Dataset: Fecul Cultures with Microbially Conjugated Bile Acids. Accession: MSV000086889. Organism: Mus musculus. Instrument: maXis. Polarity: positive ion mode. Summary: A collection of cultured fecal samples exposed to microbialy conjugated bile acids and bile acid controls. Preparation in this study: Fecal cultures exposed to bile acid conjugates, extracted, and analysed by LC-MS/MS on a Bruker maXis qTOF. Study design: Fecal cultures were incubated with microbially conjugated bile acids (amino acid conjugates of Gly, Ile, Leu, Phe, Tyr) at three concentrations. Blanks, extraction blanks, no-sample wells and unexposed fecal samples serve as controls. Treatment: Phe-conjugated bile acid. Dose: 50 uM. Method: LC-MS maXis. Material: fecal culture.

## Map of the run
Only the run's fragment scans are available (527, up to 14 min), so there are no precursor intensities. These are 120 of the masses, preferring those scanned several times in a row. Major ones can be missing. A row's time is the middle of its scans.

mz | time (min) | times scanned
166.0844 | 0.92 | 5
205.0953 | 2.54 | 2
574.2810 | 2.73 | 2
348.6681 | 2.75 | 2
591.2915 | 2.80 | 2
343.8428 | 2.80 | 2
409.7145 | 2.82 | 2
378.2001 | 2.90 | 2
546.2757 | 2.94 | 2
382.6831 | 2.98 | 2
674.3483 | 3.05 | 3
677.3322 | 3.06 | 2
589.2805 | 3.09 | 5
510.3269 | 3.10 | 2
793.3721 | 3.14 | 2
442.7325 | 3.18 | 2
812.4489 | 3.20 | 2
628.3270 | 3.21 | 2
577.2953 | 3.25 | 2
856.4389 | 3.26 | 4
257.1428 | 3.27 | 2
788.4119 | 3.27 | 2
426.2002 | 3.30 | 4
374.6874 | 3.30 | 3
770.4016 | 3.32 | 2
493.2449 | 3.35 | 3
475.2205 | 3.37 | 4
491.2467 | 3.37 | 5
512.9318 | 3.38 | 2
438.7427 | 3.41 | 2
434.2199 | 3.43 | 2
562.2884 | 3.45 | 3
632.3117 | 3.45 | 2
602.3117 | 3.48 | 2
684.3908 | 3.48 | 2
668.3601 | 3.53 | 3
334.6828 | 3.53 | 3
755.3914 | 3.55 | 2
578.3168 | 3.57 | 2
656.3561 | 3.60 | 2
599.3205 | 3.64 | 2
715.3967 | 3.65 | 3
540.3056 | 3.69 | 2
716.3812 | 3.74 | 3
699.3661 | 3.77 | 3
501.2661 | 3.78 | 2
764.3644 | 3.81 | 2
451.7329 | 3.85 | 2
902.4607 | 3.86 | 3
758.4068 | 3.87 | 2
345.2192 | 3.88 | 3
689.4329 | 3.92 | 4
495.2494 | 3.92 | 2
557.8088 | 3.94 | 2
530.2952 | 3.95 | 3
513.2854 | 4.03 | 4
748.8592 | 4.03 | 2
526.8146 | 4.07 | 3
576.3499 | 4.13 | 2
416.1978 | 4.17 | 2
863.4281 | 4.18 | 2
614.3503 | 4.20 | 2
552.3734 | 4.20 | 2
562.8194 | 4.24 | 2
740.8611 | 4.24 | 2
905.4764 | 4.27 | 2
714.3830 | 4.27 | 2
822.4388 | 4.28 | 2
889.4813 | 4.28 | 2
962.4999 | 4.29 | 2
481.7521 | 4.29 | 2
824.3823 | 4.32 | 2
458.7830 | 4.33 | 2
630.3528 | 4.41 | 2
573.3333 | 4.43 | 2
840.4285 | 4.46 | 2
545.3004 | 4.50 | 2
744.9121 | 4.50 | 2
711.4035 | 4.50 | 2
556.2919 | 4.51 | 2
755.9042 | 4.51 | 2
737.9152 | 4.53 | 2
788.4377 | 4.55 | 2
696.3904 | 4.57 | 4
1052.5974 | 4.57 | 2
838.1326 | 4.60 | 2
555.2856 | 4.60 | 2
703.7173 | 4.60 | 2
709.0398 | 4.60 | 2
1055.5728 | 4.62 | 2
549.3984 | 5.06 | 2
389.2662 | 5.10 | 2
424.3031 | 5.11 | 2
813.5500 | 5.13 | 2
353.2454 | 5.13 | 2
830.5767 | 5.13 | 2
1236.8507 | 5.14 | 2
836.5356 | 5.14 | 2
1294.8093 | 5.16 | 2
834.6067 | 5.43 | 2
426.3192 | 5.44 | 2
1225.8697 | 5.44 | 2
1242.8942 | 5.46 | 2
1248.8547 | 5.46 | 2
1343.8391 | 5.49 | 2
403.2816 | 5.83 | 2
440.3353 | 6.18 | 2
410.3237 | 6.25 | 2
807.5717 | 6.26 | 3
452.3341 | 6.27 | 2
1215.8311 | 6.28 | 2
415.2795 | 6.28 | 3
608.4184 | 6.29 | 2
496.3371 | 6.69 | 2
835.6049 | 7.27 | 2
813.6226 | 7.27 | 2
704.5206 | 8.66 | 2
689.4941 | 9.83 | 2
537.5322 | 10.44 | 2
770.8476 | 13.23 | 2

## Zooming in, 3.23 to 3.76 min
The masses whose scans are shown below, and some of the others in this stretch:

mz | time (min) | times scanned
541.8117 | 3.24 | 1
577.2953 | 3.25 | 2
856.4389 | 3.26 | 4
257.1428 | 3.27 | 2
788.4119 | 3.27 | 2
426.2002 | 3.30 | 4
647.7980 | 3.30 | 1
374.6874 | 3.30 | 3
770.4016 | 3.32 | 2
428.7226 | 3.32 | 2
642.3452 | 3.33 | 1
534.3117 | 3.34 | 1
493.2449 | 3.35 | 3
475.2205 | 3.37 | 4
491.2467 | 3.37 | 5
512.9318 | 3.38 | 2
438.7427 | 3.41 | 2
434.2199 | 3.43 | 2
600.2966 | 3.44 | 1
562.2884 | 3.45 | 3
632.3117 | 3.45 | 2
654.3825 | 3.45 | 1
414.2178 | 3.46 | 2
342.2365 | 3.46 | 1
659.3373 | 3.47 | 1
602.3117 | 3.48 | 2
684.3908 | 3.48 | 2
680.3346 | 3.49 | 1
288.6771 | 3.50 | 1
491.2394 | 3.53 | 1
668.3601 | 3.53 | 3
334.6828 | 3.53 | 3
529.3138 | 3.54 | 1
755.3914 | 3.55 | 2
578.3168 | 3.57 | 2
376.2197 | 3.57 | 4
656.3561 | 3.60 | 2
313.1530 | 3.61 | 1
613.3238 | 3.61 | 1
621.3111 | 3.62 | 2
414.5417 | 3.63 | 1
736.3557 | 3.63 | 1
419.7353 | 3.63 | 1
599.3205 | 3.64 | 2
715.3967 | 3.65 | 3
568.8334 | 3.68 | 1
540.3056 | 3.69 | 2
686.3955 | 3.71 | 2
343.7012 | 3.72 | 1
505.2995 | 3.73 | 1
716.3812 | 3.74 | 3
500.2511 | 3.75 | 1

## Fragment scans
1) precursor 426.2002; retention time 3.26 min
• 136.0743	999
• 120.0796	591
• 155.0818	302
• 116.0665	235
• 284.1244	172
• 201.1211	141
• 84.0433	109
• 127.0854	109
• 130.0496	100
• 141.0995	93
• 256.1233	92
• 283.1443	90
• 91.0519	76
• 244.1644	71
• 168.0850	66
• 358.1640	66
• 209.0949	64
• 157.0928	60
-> Tentatively Phe-Tyr-Pro, NC(Cc1ccccc1)C(=O)NC(Cc1ccc(O)cc1)C(=O)N1CCCC1C(=O)O or a related isomer (C23H27N3O5, [M+H]+). Likely class: Carboxylic acids and derivatives.

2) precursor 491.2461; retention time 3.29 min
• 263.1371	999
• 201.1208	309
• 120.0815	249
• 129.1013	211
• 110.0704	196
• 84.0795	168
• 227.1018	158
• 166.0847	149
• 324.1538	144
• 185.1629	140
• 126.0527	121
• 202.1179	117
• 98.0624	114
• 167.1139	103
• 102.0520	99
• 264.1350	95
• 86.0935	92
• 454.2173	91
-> Likely formula C24H34N4O7 ([M+H]+, ion C24H35N4O7+). This scan alone may not settle the call.
Structure candidates for C24H34N4O7 [M+H]+, most likely first: 0.16 CCC(C)C(NC(=O)C(N)CC(=O)O)C(=O)N1CCCC1C(=O)NC(Cc1ccccc1)C(=O)O; 0.06 CC(C)C(NC(=O)C(N)CCC(=O)O)C(=O)N1CCCC1C(=O)NC(Cc1ccccc1)C(=O)O (in silico); 0.78 none of these

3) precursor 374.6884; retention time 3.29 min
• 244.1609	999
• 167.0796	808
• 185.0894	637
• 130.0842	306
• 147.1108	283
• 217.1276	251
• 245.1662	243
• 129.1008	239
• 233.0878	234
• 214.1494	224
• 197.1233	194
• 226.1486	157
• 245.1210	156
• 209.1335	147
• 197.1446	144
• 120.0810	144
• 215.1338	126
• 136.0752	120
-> No annotation.

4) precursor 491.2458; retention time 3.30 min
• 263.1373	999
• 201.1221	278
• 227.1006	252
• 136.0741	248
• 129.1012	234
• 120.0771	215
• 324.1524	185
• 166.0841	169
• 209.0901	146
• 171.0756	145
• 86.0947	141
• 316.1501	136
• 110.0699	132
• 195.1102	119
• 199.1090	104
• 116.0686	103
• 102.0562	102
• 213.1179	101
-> Likely formula C24H34N4O7 ([M+H]+, ion C24H35N4O7+). This scan alone may not settle the call.
Structure candidates for C24H34N4O7 [M+H]+, most likely first: 0.16 CCC(C)C(NC(=O)C(N)CC(=O)O)C(=O)N1CCCC1C(=O)NC(Cc1ccccc1)C(=O)O; 0.06 CC(C)C(NC(=O)C(N)CCC(=O)O)C(=O)N1CCCC1C(=O)NC(Cc1ccccc1)C(=O)O (in silico); 0.78 none of these

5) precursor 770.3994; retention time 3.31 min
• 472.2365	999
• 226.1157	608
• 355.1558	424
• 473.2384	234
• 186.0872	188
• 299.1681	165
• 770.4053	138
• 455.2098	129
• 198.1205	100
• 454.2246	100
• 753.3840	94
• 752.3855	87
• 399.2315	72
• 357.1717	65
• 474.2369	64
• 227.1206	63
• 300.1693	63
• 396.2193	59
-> Ion formula probably C33H56N9O12+.

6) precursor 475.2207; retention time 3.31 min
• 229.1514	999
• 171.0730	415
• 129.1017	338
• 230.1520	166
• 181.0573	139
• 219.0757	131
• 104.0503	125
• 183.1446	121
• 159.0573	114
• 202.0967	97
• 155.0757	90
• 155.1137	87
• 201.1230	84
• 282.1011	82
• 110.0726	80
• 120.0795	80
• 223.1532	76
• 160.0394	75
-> Likely formula C20H34N4O7S ([M+H]+, ion C20H35N4O7S+). This scan alone may not settle the call.
Structure candidates for C20H34N4O7S [M+H]+, most likely first: 0.08 CCC(C)C(NC(=O)C1CCCN1C(=O)C(CCSC)NC(=O)C(N)CC(=O)O)C(=O)O (in silico); 0.03 CSCCC(NC(=O)C(N)CC(=O)O)C(=O)N1CCCC1C(=O)NC(CC(C)C)C(=O)O (in silico); 0.89 none of these

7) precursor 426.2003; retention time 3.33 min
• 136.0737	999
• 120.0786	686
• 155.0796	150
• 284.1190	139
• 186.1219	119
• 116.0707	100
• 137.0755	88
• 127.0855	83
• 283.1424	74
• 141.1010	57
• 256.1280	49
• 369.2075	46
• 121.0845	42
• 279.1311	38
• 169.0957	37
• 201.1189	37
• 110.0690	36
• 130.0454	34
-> Tentatively Phe-Tyr-Pro, NC(Cc1ccccc1)C(=O)NC(Cc1ccc(O)cc1)C(=O)N1CCCC1C(=O)O or a related isomer (C23H27N3O5, [M+H]+). Likely class: Carboxylic acids and derivatives.

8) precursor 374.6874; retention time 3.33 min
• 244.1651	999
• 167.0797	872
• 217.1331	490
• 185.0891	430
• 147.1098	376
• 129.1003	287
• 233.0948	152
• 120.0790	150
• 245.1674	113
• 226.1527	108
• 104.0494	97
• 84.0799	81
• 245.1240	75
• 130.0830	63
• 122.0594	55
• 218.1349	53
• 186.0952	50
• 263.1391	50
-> By mass alone: 104.0494 C7H6N+, 84.0799 C5H10N+.

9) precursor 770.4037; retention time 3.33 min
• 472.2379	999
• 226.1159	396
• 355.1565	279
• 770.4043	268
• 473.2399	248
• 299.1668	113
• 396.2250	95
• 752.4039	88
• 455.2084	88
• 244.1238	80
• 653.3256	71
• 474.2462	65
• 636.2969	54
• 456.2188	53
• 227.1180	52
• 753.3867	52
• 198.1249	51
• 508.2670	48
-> Ion formula probably C33H56N9O12+.

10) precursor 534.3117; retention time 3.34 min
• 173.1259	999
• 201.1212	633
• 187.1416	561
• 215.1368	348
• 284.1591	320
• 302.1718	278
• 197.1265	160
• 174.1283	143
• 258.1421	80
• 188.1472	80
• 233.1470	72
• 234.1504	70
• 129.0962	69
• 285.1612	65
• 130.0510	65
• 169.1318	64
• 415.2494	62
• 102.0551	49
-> Ion formula probably C23H44N5O9+.

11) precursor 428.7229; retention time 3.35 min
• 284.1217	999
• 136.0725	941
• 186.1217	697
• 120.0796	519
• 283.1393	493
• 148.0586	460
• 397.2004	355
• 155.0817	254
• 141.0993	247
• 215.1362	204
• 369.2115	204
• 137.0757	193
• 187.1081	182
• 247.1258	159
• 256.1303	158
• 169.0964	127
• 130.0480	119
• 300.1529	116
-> No confident match or formula.

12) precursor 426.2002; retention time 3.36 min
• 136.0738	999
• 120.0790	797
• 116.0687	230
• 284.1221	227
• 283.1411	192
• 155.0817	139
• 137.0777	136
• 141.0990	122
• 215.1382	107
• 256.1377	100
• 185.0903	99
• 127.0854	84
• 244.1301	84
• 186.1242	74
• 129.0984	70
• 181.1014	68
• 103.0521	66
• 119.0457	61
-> Tentatively Phe-Tyr-Pro, NC(Cc1ccccc1)C(=O)NC(Cc1ccc(O)cc1)C(=O)N1CCCC1C(=O)O or a related isomer (C23H27N3O5, [M+H]+). Likely class: Carboxylic acids and derivatives.

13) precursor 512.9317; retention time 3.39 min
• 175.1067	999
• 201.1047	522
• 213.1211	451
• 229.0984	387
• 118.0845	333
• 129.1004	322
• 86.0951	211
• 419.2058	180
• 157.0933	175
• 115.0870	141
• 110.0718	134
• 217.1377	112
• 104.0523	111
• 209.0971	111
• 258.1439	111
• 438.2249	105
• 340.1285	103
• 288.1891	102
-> By mass alone: 118.0845 C5H12NO2+, 115.0870 C5H11N2O+, 86.0951 C5H12N+. Often a marker: 86.0951 (leucine or isoleucine immonium); isomers are possible.

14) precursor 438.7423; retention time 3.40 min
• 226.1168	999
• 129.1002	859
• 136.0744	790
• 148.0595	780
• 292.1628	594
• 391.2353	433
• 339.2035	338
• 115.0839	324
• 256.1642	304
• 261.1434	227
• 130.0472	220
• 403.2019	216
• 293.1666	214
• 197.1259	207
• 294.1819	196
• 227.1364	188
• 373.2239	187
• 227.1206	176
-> No confident match or formula.

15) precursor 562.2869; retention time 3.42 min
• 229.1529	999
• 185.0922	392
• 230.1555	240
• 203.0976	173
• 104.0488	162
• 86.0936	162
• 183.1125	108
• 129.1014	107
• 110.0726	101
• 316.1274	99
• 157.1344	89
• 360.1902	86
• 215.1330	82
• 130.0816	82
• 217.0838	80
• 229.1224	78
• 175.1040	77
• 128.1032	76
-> Likely formula C24H43N5O8S ([M+H]+, ion C24H44N5O8S+). This scan alone may not settle the call.

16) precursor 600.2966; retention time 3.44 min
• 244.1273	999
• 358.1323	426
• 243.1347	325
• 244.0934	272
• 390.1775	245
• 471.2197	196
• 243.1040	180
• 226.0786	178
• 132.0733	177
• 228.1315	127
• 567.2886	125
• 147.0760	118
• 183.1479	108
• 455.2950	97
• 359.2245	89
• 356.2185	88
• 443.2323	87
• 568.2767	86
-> No confident match or formula.

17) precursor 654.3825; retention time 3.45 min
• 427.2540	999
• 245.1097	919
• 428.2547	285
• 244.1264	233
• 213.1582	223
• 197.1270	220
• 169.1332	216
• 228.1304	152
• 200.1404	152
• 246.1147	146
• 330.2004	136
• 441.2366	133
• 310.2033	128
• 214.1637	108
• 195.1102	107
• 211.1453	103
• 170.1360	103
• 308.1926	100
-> Ion formula probably C31H53N6O9+. What was isolated is the M+1 isotope of that ion.

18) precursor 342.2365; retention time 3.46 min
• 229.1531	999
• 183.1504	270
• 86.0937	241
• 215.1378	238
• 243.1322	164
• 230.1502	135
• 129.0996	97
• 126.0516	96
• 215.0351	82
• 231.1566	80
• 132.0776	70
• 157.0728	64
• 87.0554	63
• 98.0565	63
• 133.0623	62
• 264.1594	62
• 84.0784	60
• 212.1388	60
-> [M+H]+ of C17H31N3O4; probably diprotin A, CCC(C)C(N)C(=O)N1CCCC1C(=O)NC(C(=O)O)C(C)CC or a near isomer.

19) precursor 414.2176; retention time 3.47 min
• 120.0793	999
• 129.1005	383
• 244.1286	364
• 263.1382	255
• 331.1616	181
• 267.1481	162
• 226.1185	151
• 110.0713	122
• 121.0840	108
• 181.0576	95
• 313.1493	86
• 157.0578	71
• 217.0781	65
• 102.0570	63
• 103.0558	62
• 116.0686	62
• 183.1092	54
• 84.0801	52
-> By mass alone: 116.0686 C5H10NO2+, 84.0801 C5H10N+.

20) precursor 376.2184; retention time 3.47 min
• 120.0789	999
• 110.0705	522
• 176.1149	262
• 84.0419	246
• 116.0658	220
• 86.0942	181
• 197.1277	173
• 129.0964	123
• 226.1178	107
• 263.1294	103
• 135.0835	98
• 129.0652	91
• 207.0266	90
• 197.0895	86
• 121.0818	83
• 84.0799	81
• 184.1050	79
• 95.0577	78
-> Ion formula probably C20H30N3O4+. This scan alone may not settle the call.
Structure candidates for C20H29N3O4 [M+H]+, most likely first: 0.07 CC(C)C(NC(=O)C1CCN(C(=O)C(N)Cc2ccccc2)CC1)C(=O)O; 0.05 Phe-Pro-Ile, CCC(C)C(NC(=O)C1CCCN1C(=O)C(N)Cc1ccccc1)C(=O)O; 0.88 none of these

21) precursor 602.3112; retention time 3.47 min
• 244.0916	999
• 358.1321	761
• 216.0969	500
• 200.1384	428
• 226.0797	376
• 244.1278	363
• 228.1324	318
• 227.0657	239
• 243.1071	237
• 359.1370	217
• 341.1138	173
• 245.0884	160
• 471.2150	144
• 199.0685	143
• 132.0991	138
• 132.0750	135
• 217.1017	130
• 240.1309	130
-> Likely formula C25H43N7O10 ([M+H]+, ion C25H44N7O10+). This scan alone may not settle the call.

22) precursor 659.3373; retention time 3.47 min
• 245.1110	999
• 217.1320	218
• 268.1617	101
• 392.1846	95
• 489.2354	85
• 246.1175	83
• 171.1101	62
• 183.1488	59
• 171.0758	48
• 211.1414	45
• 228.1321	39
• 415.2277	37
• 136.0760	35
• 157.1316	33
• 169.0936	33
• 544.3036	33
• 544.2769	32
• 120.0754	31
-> [M+H]+ of C32H46N6O9; probably CC(NC(=O)C(N)C(C)C)C(=O)N1CCCC1C(=O)NC(Cc1ccccc1)C(=O)N1CCCC1C(=O)NC(CCC(=O)O)C(=O)O or a near isomer. Likely class: Carboxylic acids and derivatives.

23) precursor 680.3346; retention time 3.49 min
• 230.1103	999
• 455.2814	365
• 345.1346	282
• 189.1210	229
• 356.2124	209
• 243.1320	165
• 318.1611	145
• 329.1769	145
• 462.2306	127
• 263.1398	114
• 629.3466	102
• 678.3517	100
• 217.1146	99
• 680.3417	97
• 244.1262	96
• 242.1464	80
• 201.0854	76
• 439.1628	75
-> Unassigned.

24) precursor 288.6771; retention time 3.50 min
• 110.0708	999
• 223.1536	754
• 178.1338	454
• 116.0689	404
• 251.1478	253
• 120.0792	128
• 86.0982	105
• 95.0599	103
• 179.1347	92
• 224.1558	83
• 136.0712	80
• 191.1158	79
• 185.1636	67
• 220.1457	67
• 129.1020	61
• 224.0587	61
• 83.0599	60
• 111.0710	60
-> By mass alone: 83.0599 C4H7N2+.

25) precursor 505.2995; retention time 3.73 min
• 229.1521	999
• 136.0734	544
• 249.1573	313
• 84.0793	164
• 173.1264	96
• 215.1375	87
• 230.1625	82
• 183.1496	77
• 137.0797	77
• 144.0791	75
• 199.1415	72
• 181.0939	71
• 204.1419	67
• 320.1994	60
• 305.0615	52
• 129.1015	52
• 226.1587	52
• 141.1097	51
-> Ion formula probably C26H41N4O6+. This spectrum alone may not be enough to confirm it.

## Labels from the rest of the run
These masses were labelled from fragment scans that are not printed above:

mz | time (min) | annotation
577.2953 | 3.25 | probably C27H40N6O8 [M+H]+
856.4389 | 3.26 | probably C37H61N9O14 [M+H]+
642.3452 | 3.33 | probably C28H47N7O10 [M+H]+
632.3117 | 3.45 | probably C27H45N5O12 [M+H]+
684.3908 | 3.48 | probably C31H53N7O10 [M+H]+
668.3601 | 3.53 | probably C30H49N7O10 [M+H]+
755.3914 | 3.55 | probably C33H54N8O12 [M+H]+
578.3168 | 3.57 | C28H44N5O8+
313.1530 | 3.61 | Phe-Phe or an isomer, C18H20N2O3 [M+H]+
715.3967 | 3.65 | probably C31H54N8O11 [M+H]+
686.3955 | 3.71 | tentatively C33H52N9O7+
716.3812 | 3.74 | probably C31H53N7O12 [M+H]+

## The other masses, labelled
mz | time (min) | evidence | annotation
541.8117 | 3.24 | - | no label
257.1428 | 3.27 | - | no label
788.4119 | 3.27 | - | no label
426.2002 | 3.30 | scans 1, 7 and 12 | tentatively Phe-Tyr-Pro or an isomer, C23H27N3O5 [M+H]+
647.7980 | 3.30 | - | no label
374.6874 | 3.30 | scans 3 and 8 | no label
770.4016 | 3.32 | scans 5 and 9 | tentatively C33H56N9O12+
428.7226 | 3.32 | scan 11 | no label
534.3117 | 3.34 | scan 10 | tentatively C23H44N5O9+
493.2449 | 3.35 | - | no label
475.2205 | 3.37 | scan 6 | probably C20H34N4O7S [M+H]+
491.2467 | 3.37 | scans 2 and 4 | probably C24H34N4O7 [M+H]+
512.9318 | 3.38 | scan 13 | no label
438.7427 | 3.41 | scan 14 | no label
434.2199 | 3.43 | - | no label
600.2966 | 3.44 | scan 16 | no label
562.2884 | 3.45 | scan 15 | probably C24H43N5O8S [M+H]+
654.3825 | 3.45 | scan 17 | perhaps an isotope peak of C31H53N6O9+
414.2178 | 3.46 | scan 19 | no label
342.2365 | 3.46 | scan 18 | likely diprotin A or an isomer, C17H31N3O4 [M+H]+
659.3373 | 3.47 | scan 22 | likely CC(NC(=O)C(N)C(C)C)C(=O)N1CCCC1C(=O)NC(Cc1ccccc1)C(=O)N1CCCC1C(=O)NC(CCC(=O)O)C(=O)O or an isomer, C32H46N6O9 [M+H]+
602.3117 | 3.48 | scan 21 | probably C25H43N7O10 [M+H]+
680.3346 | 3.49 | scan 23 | no label
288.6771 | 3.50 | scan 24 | no label
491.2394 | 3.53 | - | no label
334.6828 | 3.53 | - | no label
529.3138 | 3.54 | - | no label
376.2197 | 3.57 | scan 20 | tentatively C20H30N3O4+
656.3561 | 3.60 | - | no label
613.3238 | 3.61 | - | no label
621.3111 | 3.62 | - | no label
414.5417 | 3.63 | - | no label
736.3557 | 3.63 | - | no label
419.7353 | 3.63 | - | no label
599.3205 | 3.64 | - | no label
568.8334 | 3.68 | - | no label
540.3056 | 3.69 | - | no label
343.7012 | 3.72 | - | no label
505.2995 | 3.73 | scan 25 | tentatively C26H41N4O6+
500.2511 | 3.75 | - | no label